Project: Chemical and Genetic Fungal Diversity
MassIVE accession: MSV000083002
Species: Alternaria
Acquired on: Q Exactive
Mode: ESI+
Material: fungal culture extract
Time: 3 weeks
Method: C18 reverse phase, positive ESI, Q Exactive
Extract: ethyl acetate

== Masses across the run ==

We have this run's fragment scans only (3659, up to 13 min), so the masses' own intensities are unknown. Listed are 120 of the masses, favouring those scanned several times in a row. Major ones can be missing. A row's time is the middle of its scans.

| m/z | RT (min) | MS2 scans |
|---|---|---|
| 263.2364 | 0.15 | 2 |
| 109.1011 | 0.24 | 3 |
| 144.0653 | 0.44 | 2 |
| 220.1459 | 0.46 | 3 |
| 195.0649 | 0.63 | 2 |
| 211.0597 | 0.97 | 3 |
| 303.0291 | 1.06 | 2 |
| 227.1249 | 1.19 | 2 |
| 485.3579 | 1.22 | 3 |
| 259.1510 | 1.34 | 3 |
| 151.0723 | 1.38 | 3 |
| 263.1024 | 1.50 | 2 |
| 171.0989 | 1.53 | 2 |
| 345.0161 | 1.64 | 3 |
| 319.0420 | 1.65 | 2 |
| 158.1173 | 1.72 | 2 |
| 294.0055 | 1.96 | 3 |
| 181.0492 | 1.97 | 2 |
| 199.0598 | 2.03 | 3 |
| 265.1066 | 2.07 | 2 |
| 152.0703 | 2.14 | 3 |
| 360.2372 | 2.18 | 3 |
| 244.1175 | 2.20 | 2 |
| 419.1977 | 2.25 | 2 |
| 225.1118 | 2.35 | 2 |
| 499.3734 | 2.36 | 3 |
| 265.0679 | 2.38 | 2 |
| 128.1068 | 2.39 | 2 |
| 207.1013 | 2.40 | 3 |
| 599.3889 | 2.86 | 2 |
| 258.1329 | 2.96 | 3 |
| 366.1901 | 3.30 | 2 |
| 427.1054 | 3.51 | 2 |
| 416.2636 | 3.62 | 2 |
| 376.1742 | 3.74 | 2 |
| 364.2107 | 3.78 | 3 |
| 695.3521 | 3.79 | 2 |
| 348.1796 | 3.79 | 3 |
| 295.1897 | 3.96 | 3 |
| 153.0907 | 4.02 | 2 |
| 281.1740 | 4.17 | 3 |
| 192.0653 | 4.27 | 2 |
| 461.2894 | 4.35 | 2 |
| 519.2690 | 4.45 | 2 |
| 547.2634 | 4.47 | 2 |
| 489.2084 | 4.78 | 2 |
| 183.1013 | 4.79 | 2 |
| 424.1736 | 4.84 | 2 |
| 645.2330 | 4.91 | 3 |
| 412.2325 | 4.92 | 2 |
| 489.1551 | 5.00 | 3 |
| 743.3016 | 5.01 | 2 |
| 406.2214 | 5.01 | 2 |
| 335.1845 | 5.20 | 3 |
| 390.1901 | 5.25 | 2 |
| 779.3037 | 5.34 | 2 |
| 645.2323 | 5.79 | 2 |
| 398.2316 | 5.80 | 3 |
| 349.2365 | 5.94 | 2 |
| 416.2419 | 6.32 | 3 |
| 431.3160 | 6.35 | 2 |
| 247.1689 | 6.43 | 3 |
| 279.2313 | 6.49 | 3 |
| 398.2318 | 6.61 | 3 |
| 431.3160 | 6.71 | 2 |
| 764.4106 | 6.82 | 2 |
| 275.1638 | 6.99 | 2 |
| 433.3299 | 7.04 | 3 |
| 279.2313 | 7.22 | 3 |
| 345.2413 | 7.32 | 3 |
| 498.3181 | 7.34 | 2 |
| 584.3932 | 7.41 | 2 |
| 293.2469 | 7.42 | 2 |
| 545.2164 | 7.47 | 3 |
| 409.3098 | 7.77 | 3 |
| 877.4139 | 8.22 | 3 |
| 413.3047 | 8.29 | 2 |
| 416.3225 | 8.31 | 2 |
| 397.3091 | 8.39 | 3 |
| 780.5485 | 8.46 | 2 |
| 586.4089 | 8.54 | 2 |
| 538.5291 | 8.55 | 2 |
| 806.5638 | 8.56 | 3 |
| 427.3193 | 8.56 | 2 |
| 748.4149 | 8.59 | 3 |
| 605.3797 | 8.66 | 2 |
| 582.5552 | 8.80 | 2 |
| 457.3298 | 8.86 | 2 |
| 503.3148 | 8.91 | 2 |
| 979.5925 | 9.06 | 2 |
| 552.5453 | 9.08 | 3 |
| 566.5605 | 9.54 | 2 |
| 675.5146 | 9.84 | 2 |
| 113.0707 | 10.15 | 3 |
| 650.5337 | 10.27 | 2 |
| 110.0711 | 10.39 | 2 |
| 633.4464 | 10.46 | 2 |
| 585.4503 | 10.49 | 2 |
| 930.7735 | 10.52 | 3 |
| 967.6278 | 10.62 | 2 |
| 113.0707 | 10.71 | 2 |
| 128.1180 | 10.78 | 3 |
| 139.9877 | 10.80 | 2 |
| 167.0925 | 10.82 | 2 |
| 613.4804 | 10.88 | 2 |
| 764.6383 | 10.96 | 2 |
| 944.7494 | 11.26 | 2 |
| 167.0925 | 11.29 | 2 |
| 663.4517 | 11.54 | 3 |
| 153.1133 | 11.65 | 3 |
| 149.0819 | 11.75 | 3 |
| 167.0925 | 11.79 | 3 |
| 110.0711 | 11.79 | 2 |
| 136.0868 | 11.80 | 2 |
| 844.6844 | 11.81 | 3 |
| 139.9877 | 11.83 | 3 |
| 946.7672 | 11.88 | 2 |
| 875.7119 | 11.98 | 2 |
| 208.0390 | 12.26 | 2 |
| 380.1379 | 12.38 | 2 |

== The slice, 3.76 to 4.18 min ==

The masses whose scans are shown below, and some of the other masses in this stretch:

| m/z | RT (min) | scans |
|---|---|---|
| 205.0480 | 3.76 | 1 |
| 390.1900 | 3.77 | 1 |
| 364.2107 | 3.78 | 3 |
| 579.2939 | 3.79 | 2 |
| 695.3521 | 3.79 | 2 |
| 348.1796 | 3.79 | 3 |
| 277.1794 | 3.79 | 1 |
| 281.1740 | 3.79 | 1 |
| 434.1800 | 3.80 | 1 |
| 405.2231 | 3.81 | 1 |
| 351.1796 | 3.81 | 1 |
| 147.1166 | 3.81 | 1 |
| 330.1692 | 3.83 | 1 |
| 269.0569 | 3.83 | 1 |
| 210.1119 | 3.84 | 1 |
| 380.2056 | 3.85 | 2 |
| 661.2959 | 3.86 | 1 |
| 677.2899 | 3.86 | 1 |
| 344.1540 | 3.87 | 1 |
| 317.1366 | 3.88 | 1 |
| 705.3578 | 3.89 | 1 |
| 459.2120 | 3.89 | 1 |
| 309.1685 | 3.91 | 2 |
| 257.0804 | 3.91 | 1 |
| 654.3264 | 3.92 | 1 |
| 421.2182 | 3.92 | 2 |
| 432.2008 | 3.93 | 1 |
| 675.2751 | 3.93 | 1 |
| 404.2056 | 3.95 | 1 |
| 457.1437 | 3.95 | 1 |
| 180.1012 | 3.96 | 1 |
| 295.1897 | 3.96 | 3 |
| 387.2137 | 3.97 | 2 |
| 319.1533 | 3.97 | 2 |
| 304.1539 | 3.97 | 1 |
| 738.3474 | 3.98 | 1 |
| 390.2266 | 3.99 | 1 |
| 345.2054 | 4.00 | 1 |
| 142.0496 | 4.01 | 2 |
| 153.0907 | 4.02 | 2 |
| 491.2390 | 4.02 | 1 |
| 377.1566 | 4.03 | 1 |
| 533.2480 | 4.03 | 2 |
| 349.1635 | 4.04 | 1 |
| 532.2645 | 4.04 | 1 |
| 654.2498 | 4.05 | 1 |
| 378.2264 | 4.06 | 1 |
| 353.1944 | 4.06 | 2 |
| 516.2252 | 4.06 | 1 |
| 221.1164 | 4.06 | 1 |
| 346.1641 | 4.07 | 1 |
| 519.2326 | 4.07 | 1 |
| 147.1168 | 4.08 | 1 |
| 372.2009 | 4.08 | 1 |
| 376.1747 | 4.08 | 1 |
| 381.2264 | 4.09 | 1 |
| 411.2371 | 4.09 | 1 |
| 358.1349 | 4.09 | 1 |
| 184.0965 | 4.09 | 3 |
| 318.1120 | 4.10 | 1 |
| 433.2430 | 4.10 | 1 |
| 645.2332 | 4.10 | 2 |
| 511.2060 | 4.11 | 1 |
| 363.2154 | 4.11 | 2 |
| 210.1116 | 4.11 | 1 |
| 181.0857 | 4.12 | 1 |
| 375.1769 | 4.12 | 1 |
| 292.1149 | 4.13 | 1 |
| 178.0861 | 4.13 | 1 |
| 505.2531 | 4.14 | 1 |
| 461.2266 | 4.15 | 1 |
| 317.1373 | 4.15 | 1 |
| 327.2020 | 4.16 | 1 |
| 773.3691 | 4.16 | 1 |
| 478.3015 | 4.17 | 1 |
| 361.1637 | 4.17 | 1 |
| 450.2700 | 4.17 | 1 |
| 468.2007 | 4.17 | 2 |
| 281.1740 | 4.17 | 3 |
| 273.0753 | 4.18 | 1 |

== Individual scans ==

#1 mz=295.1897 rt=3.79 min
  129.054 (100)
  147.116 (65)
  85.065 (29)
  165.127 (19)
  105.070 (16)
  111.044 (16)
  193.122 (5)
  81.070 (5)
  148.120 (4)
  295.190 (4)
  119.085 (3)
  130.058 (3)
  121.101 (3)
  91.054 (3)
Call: Likely formula C17H26O4 ([M+H]+, ion C17H27O4+). Confidence 0.77.
Peaks: 81.070 = C6H9+ | 85.065 = C5H9O+ | 105.070 = C8H9+ | 111.044 = C6H7O2+ | 129.054 = C6H9O3+ | 147.116 = C11H15+ | 165.127 = C11H17O+ | 193.122 = C12H17O2+ | 295.190 = precursor

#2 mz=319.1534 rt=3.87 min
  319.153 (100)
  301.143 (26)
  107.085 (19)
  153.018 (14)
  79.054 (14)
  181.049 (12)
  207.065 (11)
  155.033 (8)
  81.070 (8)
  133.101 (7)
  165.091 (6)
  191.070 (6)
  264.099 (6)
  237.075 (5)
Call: The ion is C18H23O5+. Confidence 1.00.
Peaks: 79.054 = C6H7+ | 81.070 = C6H9+ | 107.085 = C8H11+ | 153.018 = C7H5O4+ | 155.033 = C7H7O4+ | 165.091 = C10H13O2+ | 181.049 = C9H9O4+ | 191.070 = C11H11O3+ | 207.065 = C11H11O4+ | 237.075 = C12H13O5+ | 264.099 = C14H16O5+• | 301.143 = C18H21O4+ | 319.153 = precursor

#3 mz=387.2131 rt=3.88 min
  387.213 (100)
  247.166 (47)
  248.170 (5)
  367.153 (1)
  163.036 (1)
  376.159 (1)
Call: Likely formula C21H32O5 ([M+Na]+, ion C21H32NaO5+). Confidence 0.98.
Ranked candidates for C21H32O5 [M+Na]+: Talarolutin B, CC1CC(=O)C2=C(O1)OC1(C)CCC3C(C)(C)C(O)CC(O)C3(C)C1C2 0.22 | Tricycloalternarene 6a, CC(CCC(O)C(C)(C)O)C1=CCC2(C)OC3=C(CC12)C(=O)CCC3O 0.11 | Tricycloalternarene E, CC(CO)CCCC(C)C1=CCC2(C)OC3=C(CC12O)C(=O)C(O)CC3 0.11 | Tricycloalternarene 6b, CC(CCC(O)C(C)(C)O)C1=CCC2(C)OC3=C(CC12)C(=O)C(O)CC3 0.08 | other 0.48
Peaks: 247.166 = C14H24NaO2+ | 387.213 = precursor

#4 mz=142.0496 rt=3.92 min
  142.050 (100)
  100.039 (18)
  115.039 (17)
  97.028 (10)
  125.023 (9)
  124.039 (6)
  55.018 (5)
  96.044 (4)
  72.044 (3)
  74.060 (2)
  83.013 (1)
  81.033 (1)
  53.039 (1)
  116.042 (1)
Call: Likely formula C6H7NO3 ([M+H]+, ion C6H8NO3+). Confidence 0.86.
Ranked candidates for C6H7NO3 [M+H]+: azepane-2,4,5-trione, O=C1CC(=O)C(=O)CCN1 0.06 | 4-acetyl-3-hydroxy-1,2-dihydropyrrol-5-one, CC(=O)C1=C(O)CNC1=O 0.04 | 4-hydroxy-6-oxo-2,3-dihydro-1H-pyridine-5-carbaldehyde, O=CC1=C(O)CCNC1=O 0.03 | 3-acetyl-4-hydroxy-1,2-dihydropyrrol-5-one, CC(=O)C1=C(O)C(=O)NC1 0.03 | other 0.84
Peaks: 53.039 = C4H5+ | 55.018 = C3H3O+ | 72.044 = C3H6NO+ | 81.033 = C5H5O+ | 83.013 = C4H3O2+ | 96.044 = C5H6NO+ | 97.028 = C5H5O2+ | 100.039 = C4H6NO2+ | 115.039 = C5H7O3+ | 124.039 = C6H6NO2+ | 125.023 = C6H5O3+ | 142.050 = precursor

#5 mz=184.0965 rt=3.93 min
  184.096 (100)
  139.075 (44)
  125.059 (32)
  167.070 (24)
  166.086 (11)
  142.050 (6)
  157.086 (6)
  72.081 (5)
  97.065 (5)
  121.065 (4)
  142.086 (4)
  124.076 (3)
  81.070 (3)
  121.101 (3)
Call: The ion is C9H14NO3+. Confidence 1.00.
Peaks: 72.081 = C4H10N+ | 81.070 = C6H9+ | 97.065 = C6H9O+ | 121.065 = C8H9O+ | 124.076 = C7H10NO+ | 125.059 = C7H9O2+ | 139.075 = C8H11O2+ | 142.050 = C6H8NO3+ | 142.086 = C7H12NO2+ | 157.086 = C8H13O3+ | 166.086 = C9H12NO2+ | 167.070 = C9H11O3+ | 184.096 = precursor

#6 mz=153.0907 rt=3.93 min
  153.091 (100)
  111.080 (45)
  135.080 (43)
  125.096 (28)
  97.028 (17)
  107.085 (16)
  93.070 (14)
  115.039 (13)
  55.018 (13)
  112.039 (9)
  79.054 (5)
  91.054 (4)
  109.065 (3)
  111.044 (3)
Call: The ion is C9H13O2+. Confidence 1.00.
Peaks: 55.018 = C3H3O+ | 79.054 = C6H7+ | 91.054 = C7H7+ | 93.070 = C7H9+ | 97.028 = C5H5O2+ | 107.085 = C8H11+ | 109.065 = C7H9O+ | 111.044 = C6H7O2+ | 111.080 = C7H11O+ | 125.096 = C8H13O+ | 135.080 = C9H11O+ | 153.091 = precursor

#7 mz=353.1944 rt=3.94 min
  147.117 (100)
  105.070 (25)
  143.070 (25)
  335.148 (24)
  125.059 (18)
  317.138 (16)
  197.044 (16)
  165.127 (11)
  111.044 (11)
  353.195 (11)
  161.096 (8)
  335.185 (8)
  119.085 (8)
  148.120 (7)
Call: Ion formula probably C19H29O6+. Confidence 0.82.
Peaks: 105.070 = C8H9+ | 111.044 = C6H7O2+ | 119.085 = C9H11+ | 125.059 = C7H9O2+ | 143.070 = C7H11O3+ | 147.117 = C11H15+ | 161.096 = C11H13O+ | 165.127 = C11H17O+ | 197.044 = C9H9O5+ | 335.185 = C19H27O5+ | 353.195 = precursor

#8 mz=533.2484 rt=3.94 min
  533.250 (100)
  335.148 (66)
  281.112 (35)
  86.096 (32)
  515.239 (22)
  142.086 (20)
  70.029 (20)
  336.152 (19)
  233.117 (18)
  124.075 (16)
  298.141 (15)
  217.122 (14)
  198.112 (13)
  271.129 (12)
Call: Ion formula probably C27H37N2O9+. Confidence 0.83.
Peaks: 70.029 = C3H4NO+ | 86.096 = C5H12N+ | 124.075 = C7H10NO+ | 142.086 = C7H12NO2+ | 198.112 = C10H16NO3+ | 217.122 = C14H17O2+ | 233.117 = C14H17O3+ | 271.129 = C12H19N2O5+ | 281.112 = C13H17N2O5+ | 298.141 = C15H22O6+• | 335.148 = C18H23O6+ | 515.239 = C27H35N2O8+ | 533.250 = precursor

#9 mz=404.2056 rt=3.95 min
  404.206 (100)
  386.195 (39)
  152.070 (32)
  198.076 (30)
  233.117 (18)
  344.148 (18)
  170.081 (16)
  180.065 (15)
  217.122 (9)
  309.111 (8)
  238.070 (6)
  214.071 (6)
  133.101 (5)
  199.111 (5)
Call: The ion is C22H30NO6+. Confidence 0.99.
Peaks: 152.070 = C8H10NO2+ | 170.081 = C8H12NO3+ | 180.065 = C9H10NO3+ | 198.076 = C9H12NO4+ | 199.111 = C14H15O+ | 214.071 = C9H12NO5+ | 217.122 = C14H17O2+ | 233.117 = C14H17O3+ | 238.070 = C11H12NO5+ | 309.111 = C19H17O4+ | 344.148 = C19H22NO5+ | 386.195 = C22H28NO5+ | 404.206 = precursor

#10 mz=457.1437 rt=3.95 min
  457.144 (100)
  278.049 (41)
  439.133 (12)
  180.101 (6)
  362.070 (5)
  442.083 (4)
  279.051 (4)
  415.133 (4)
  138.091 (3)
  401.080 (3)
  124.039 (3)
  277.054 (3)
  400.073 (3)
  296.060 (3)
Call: Mass differences fit H2O to 439.133. Low-mass fragments fit 138.091 C8H12NO+, 124.039 C6H6NO2+.

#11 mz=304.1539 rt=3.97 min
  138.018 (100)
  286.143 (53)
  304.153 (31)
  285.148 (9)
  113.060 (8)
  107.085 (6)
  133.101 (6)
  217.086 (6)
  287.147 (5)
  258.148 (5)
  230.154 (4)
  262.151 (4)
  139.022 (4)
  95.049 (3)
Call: Likely formula C17H21NO4 ([M+H]+, ion C17H22NO4+). Confidence 0.97.
Ranked candidates for C17H21NO4 [M+H]+: Solanapyrone F, CC1C=CC2CC(O)CCC2C1c1cc(N)c(C=O)c(=O)o1 0.11 | other 0.89
Peaks: 107.085 = C8H11+ | 113.060 = C6H9O2+ | 138.018 = C6H4NO3+ | 217.086 = C13H13O3+ | 230.154 = C15H20NO+ | 258.148 = C16H20NO2+ | 286.143 = C17H20NO3+ | 304.153 = precursor

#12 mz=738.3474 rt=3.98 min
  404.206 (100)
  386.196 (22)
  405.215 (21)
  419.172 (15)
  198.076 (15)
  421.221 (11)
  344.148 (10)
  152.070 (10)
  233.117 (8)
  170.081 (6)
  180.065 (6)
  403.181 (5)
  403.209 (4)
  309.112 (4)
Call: Low-mass fragments fit 170.081 C8H12NO3+, 152.070 C8H10NO2+.

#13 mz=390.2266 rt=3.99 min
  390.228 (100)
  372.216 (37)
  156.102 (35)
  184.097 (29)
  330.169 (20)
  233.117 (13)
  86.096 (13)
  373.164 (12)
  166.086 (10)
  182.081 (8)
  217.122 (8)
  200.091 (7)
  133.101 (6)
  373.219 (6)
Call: The ion is C22H32NO5+. Confidence 0.99.
Peaks: 86.096 = C5H12N+ | 156.102 = C8H14NO2+ | 166.086 = C9H12NO2+ | 182.081 = C9H12NO3+ | 184.097 = C9H14NO3+ | 200.091 = C9H14NO4+ | 217.122 = C14H17O2+ | 233.117 = C14H17O3+ | 330.169 = C19H24NO4+ | 372.216 = C22H30NO4+ | 390.228 = precursor

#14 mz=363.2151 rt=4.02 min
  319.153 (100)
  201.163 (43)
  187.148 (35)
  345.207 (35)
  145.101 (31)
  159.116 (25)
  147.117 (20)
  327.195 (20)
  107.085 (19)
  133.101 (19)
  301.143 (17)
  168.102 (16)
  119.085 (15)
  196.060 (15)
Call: Likely formula C21H30O5 ([M+H]+, ion C21H31O5+). Confidence 0.94.
Peaks: 107.085 = C8H11+ | 119.085 = C9H11+ | 145.101 = C11H13+ | 147.117 = C11H15+ | 159.116 = C12H15+ | 187.148 = C14H19+ | 201.163 = C15H21+ | 301.143 = C18H21O4+ | 319.153 = C18H23O5+ | 327.195 = C21H27O3+

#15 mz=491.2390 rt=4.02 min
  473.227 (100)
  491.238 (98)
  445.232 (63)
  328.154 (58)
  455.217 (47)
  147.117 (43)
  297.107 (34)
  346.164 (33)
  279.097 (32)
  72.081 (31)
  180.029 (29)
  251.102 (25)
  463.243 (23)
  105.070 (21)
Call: Likely formula C25H34N2O8 ([M+H]+, ion C25H35N2O8+). Confidence 0.95. Class: Carboxylic acids and derivatives.
Peaks: 72.081 = C4H10N+ | 105.070 = C8H9+ | 147.117 = C11H15+ | 180.029 = C8H6NO4+ | 251.102 = C12H15N2O4+ | 279.097 = C13H15N2O5+ | 297.107 = C13H17N2O6+ | 328.154 = C19H22NO4+ | 346.164 = C19H24NO5+ | 445.232 = C24H33N2O6+ | 455.217 = C25H31N2O6+ | 463.243 = C24H35N2O7+ | 473.227 = C25H33N2O7+ | 491.238 = precursor

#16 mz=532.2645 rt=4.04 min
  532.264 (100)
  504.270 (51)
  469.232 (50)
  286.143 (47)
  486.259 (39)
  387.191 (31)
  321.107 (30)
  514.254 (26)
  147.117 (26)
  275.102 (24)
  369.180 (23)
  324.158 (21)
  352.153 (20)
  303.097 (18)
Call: Likely formula C27H37N3O8 ([M+H]+, ion C27H38N3O8+). Confidence 0.84.
Peaks: 147.117 = C11H15+ | 275.102 = C14H15N2O4+ | 286.143 = C17H20NO3+ | 303.097 = C15H15N2O5+ | 321.107 = C15H17N2O6+ | 324.158 = C20H22NO3+ | 352.153 = C21H22NO4+ | 369.180 = C21H25N2O4+ | 387.191 = C21H27N2O5+ | 469.232 = C26H33N2O6+ | 486.259 = C26H36N3O6+ | 504.270 = C26H38N3O7+ | 514.254 = C27H36N3O7+ | 532.264 = precursor

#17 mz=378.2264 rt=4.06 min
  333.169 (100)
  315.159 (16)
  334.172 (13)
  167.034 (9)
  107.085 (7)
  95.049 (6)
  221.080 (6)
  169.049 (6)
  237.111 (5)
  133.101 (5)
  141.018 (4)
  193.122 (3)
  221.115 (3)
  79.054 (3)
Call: Likely formula C21H28O5 ([M+NH4]+, ion C21H32NO5+). Confidence 0.77.
Peaks: 95.049 = C6H7O+ | 107.085 = C8H11+ | 167.034 = C8H7O4+ | 169.049 = C8H9O4+ | 221.080 = C12H13O4+ | 237.111 = C13H17O4+ | 315.159 = C19H23O4+ | 333.169 = C19H25O5+

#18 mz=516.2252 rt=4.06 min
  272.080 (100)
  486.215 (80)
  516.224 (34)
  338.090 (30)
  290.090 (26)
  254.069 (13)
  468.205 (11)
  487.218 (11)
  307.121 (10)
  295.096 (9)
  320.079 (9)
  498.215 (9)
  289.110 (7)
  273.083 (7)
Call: Tentative formulas, best first: C24H38NO9S+, score 0.55. Under C24H38NO9S+: peaks explained: 498.215 C24H36NO8S+, 486.215 C23H36NO8S+, 468.205 C23H34NO7S+, 338.090 C12H20NO8S+, 320.079 C12H18NO7S+, 307.121 C13H23O6S+, 290.090 C8H20NO8S+, 289.110 C13H21O5S+, 272.080 C8H18NO7S+, 254.069 C8H16NO6S+. Mass differences fit CH2O to 486.215.

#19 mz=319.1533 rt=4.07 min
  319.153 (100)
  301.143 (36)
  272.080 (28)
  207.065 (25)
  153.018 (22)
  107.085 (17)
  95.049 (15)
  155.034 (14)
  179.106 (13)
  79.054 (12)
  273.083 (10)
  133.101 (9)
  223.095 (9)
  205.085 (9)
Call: Likely formula C18H22O5 ([M+H]+, ion C18H23O5+). Confidence 0.93.
Peaks: 79.054 = C6H7+ | 95.049 = C6H7O+ | 107.085 = C8H11+ | 153.018 = C7H5O4+ | 155.034 = C7H7O4+ | 179.106 = C11H15O2+ | 205.085 = C12H13O3+ | 207.065 = C11H11O4+ | 301.143 = C18H21O4+ | 319.153 = precursor

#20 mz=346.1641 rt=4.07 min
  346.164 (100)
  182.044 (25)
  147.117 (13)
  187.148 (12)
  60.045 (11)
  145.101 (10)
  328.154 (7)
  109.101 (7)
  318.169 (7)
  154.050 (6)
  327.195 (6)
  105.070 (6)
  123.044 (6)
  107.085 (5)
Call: The ion is C19H24NO5+. Confidence 1.00.
Peaks: 60.045 = C2H6NO+ | 105.070 = C8H9+ | 107.085 = C8H11+ | 109.101 = C8H13+ | 123.044 = C7H7O2+ | 145.101 = C11H13+ | 147.117 = C11H15+ | 154.050 = C7H8NO3+ | 182.044 = C8H8NO4+ | 187.148 = C14H19+ | 318.169 = C18H24NO4+ | 328.154 = C19H22NO4+ | 346.164 = precursor

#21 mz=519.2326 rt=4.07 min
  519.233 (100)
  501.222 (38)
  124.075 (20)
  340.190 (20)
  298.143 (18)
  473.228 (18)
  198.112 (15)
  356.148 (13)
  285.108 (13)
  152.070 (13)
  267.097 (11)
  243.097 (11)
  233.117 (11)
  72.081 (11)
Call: Likely formula C26H34N2O9 ([M+H]+, ion C26H35N2O9+). Confidence 0.93.
Peaks: 72.081 = C4H10N+ | 124.075 = C7H10NO+ | 152.070 = C8H10NO2+ | 198.112 = C10H16NO3+ | 233.117 = C14H17O3+ | 243.097 = C10H15N2O5+ | 267.097 = C12H15N2O5+ | 285.108 = C12H17N2O6+ | 298.143 = C18H20NO3+ | 340.190 = C21H26NO3+ | 356.148 = C20H22NO5+ | 473.228 = C25H33N2O7+ | 501.222 = C26H33N2O8+ | 519.233 = precursor

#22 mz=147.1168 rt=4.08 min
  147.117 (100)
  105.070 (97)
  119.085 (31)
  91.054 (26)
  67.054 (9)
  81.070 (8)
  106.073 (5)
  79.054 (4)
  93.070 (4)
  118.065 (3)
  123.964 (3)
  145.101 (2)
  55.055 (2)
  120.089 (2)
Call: The ion is C11H15+. Confidence 1.00.
Peaks: 67.054 = C5H7+ | 79.054 = C6H7+ | 81.070 = C6H9+ | 91.054 = C7H7+ | 93.070 = C7H9+ | 105.070 = C8H9+ | 119.085 = C9H11+ | 147.117 = precursor

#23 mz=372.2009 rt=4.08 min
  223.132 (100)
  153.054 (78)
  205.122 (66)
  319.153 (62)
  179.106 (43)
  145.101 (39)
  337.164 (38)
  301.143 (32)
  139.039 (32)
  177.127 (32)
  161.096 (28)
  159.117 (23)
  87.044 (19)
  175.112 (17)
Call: Likely formula C18H26O7 ([M+NH4]+, ion C18H30NO7+). Confidence 0.94.
Peaks: 87.044 = C4H7O2+ | 139.039 = C7H7O3+ | 145.101 = C11H13+ | 153.054 = C8H9O3+ | 159.117 = C12H15+ | 161.096 = C11H13O+ | 175.112 = C12H15O+ | 177.127 = C12H17O+ | 179.106 = C11H15O2+ | 205.122 = C13H17O2+ | 223.132 = C13H19O3+ | 301.143 = C18H21O4+ | 319.153 = C18H23O5+ | 337.164 = C18H25O6+

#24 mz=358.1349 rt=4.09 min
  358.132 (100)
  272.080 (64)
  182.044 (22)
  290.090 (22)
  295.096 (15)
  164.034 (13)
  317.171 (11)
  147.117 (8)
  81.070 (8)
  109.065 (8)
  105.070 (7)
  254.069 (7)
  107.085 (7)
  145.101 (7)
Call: Low-mass fragments fit 147.117 C11H15+, 145.101 C11H13+, 109.065 C7H9O+, 107.085 C8H11+, 105.070 C8H9+, 81.070 C6H9+.

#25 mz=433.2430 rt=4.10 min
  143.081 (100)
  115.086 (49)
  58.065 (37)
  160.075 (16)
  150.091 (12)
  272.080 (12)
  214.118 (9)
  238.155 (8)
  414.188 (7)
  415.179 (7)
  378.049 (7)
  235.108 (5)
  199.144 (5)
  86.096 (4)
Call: Likely formula C22H32N4O5 ([M+H]+, ion C22H33N4O5+). Confidence 0.93. Class: Carboxylic acids and derivatives.
Ranked candidates for C22H32N4O5 [M+H]+: CC(C)CC1NC(=O)C(C)N(C)C(=O)CNC(=O)C(C(O)c2ccccc2)N(C)C1=O 0.06 | CC(C)CC1NC(=O)C(C)N(C)C(=O)CNC(=O)C(Cc2ccc(O)cc2)N(C)C1=O (in silico) 0.04 | other 0.90
Peaks: 58.065 = C3H8N+ | 86.096 = C5H12N+ | 115.086 = C5H11N2O+ | 143.081 = C6H11N2O2+ | 150.091 = C9H12NO+ | 160.075 = C10H10NO+ | 199.144 = C10H19N2O2+ | 214.118 = C9H16N3O3+ | 235.108 = C12H15N2O3+ | 238.155 = C12H20N3O2+

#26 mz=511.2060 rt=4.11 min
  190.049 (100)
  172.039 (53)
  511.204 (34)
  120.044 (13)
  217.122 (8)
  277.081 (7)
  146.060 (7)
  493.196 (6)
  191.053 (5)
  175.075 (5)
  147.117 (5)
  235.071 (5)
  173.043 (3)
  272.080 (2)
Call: Tentative formulas, best first: C27H31N2O8+, score 0.80. Under C27H31N2O8+: assigned ions: 493.196 C27H29N2O7+, 277.081 C13H13N2O5+, 235.071 C11H11N2O4+, 217.122 C14H17O2+, 190.049 C10H8NO3+, 175.075 C11H11O2+, 172.039 C10H6NO2+, 147.117 C11H15+, 146.060 C9H8NO+, 120.044 C7H6NO+.

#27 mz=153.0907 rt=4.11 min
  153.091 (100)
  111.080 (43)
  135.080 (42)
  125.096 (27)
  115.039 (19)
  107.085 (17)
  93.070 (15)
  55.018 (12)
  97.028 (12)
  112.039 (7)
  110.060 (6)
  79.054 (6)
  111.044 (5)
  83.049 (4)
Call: The ion is C9H13O2+. Confidence 1.00.
Peaks: 55.018 = C3H3O+ | 79.054 = C6H7+ | 83.049 = C5H7O+ | 93.070 = C7H9+ | 97.028 = C5H5O2+ | 107.085 = C8H11+ | 111.044 = C6H7O2+ | 111.080 = C7H11O+ | 125.096 = C8H13O+ | 135.080 = C9H11O+ | 153.091 = precursor

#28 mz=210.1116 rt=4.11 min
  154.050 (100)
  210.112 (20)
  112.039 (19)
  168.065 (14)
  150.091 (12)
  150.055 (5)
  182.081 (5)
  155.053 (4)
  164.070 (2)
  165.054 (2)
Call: Likely formula C11H15NO3 ([M+H]+, ion C11H16NO3+). Confidence 0.87.
Peaks: 112.039 = C5H6NO2+ | 150.055 = C8H8NO2+ | 150.091 = C9H12NO+ | 154.050 = C7H8NO3+ | 168.065 = C8H10NO3+ | 182.081 = C9H12NO3+ | 210.112 = precursor

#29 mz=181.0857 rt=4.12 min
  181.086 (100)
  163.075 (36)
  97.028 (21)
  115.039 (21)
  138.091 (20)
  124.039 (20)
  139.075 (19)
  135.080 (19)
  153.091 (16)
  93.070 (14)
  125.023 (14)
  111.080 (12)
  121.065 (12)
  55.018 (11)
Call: The ion is C10H13O3+. Confidence 1.00.
Peaks: 55.018 = C3H3O+ | 93.070 = C7H9+ | 97.028 = C5H5O2+ | 111.080 = C7H11O+ | 115.039 = C5H7O3+ | 121.065 = C8H9O+ | 125.023 = C6H5O3+ | 135.080 = C9H11O+ | 139.075 = C8H11O2+ | 153.091 = C9H13O2+ | 163.075 = C10H11O2+ | 181.086 = precursor

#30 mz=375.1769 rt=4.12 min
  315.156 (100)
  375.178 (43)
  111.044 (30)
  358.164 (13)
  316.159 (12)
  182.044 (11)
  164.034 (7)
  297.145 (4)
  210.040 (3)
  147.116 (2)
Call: Likely formula C19H28O6 ([M+Na]+, ion C19H28NaO6+). Confidence 0.99.
Peaks: 111.044 = C6H7O2+ | 297.145 = C17H22NaO3+ | 315.156 = C17H24NaO4+ | 375.178 = precursor

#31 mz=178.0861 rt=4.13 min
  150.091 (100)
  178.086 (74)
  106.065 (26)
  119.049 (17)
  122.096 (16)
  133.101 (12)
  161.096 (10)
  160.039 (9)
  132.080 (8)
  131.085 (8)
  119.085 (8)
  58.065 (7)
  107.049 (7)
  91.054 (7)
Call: The ion is C10H12NO2+. Confidence 1.00.
Peaks: 58.065 = C3H8N+ | 91.054 = C7H7+ | 106.065 = C7H8N+ | 107.049 = C7H7O+ | 119.049 = C8H7O+ | 119.085 = C9H11+ | 122.096 = C8H12N+ | 132.080 = C9H10N+ | 150.091 = C9H12NO+ | 178.086 = precursor

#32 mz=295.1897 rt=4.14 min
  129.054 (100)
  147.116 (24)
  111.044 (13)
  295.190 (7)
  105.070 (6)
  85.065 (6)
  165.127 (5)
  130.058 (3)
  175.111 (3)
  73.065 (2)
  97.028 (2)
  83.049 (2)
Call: Likely formula C17H26O4 ([M+H]+, ion C17H27O4+). Confidence 0.75.
Peaks: 85.065 = C5H9O+ | 105.070 = C8H9+ | 111.044 = C6H7O2+ | 129.054 = C6H9O3+ | 147.116 = C11H15+ | 165.127 = C11H17O+ | 295.190 = precursor

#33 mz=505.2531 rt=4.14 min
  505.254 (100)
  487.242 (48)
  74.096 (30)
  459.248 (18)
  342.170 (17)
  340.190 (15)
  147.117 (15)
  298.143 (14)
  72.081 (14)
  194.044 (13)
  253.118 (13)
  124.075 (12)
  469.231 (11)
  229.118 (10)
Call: The ion is C26H37N2O8+. Confidence 0.98.
Peaks: 72.081 = C4H10N+ | 74.096 = C4H12N+ | 124.075 = C7H10NO+ | 147.117 = C11H15+ | 194.044 = C9H8NO4+ | 229.118 = C10H17N2O4+ | 253.118 = C12H17N2O4+ | 298.143 = C18H20NO3+ | 340.190 = C21H26NO3+ | 342.170 = C20H24NO4+ | 459.248 = C25H35N2O6+ | 469.231 = C26H33N2O6+ | 487.242 = C26H35N2O7+ | 505.254 = precursor

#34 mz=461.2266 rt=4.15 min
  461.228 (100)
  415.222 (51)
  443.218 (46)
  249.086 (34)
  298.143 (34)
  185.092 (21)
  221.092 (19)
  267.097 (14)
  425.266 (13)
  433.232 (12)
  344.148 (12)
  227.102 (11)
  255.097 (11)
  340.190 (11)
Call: Likely formula C24H32N2O7 ([M+H]+, ion C24H33N2O7+). Confidence 0.83.
Peaks: 185.092 = C8H13N2O3+ | 221.092 = C11H13N2O3+ | 227.102 = C10H15N2O4+ | 249.086 = C12H13N2O4+ | 255.097 = C11H15N2O5+ | 267.097 = C12H15N2O5+ | 298.143 = C18H20NO3+ | 340.190 = C21H26NO3+ | 344.148 = C19H22NO5+ | 415.222 = C23H31N2O5+ | 433.232 = C23H33N2O6+ | 443.218 = C24H31N2O6+ | 461.228 = precursor

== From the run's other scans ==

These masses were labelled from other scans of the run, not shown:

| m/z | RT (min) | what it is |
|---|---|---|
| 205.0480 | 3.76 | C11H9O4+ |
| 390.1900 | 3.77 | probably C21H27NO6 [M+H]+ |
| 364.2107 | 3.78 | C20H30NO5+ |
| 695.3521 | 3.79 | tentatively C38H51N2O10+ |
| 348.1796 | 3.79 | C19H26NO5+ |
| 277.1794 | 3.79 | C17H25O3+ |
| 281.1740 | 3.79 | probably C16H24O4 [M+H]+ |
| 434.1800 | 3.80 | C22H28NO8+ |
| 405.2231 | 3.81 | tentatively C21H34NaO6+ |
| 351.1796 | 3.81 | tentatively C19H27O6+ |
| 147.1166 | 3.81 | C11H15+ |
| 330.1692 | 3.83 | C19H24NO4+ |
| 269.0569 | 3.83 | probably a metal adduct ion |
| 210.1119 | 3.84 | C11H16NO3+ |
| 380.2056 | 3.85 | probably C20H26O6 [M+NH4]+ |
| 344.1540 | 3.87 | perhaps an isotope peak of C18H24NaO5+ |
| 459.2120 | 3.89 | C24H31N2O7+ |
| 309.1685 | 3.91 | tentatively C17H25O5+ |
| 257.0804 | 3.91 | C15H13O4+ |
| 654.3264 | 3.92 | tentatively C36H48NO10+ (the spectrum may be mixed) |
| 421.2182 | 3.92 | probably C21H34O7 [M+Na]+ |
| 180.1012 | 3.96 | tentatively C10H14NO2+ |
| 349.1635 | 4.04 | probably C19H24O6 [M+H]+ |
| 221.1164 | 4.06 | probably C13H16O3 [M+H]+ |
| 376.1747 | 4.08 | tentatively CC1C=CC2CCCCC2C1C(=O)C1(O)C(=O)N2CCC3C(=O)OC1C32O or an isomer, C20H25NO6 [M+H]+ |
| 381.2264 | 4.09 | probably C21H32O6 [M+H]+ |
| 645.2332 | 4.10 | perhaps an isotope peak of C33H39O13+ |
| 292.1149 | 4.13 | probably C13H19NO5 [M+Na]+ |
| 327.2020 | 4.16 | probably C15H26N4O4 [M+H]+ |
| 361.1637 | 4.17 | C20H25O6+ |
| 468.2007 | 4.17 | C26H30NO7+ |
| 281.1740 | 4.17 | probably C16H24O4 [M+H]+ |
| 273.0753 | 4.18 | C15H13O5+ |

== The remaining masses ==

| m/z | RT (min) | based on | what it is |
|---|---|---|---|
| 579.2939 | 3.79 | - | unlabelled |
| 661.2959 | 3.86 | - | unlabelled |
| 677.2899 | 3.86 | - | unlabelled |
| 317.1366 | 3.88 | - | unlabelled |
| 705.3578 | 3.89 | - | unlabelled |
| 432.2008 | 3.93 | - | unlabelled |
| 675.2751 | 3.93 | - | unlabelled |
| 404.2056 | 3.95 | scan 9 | C22H30NO6+ |
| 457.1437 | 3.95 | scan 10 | unlabelled |
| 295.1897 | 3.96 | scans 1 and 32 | probably C17H26O4 [M+H]+ |
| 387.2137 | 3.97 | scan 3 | probably C21H32O5 [M+Na]+ |
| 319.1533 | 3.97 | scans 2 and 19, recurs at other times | probably C18H22O5 [M+H]+ (perhaps background, or a peak's tail) |
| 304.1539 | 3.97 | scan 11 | probably C17H21NO4 [M+H]+ |
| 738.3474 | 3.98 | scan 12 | unlabelled |
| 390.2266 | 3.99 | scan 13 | C22H32NO5+ |
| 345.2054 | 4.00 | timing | probably [M+H-2H2O]+ of the molecule that gives 381.2264 (C21H32O6) |
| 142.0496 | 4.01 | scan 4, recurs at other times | probably C6H7NO3 [M+H]+ (perhaps background, or a peak's tail) |
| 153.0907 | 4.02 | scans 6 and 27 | C9H13O2+ |
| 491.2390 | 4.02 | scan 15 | probably C25H34N2O8 [M+H]+ |
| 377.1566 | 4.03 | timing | probably [M+Na]+ of the molecule that gives 372.2009 (C18H26O7) |
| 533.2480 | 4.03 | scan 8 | tentatively C27H37N2O9+ |
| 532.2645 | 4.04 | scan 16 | probably C27H37N3O8 [M+H]+ |
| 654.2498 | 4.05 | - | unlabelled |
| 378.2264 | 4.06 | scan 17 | probably C21H28O5 [M+NH4]+ |
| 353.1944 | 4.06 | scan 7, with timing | probably [M+H]+ of the molecule that gives 375.1769 (C19H28O6) |
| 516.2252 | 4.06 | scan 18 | unlabelled |
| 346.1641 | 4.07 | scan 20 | C19H24NO5+ |
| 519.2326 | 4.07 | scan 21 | probably C26H34N2O9 [M+H]+ |
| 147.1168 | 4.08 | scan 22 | C11H15+ |
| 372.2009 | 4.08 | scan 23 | probably C18H26O7 [M+NH4]+ |
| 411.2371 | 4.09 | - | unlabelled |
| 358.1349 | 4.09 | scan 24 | unlabelled |
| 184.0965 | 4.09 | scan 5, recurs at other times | C9H14NO3+ (perhaps background, or a peak's tail) |
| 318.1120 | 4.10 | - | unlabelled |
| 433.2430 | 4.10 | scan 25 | probably C22H32N4O5 [M+H]+ |
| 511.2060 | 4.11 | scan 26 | unlabelled |
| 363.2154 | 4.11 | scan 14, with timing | probably [M+H-H2O]+ of the molecule that gives 381.2264 (C21H32O6) |
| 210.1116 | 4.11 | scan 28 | probably C11H15NO3 [M+H]+ |
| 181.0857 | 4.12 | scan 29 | C10H13O3+ |
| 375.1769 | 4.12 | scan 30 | probably C19H28O6 [M+Na]+ |
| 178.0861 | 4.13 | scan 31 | C10H12NO2+ |
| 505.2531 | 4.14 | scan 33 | C26H37N2O8+ |
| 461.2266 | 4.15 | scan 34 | probably C24H32N2O7 [M+H]+ |
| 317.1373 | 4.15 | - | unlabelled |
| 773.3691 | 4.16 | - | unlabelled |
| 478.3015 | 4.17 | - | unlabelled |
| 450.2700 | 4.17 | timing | probably [M+NH4]+ of the molecule that gives 433.2430 (C22H32N4O5) |

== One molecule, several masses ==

- At 4.08 min, 2 masses probably come from one molecule, C18H26O7: 372.2009 [M+NH4]+ and 377.1566 [M+Na]+.
- At 4.09 min, 3 masses probably come from one molecule, C21H32O6: 381.2264 [M+H]+, 363.2154 [M+H-H2O]+ and 345.2054 [M+H-2H2O]+.
- At 4.10 min, 2 masses probably come from one molecule, C22H32N4O5: 433.2430 [M+H]+ and 450.2700 [M+NH4]+.
- At 4.12 min, 2 masses probably come from one molecule, C19H28O6: 375.1769 [M+Na]+ and 353.1944 [M+H]+.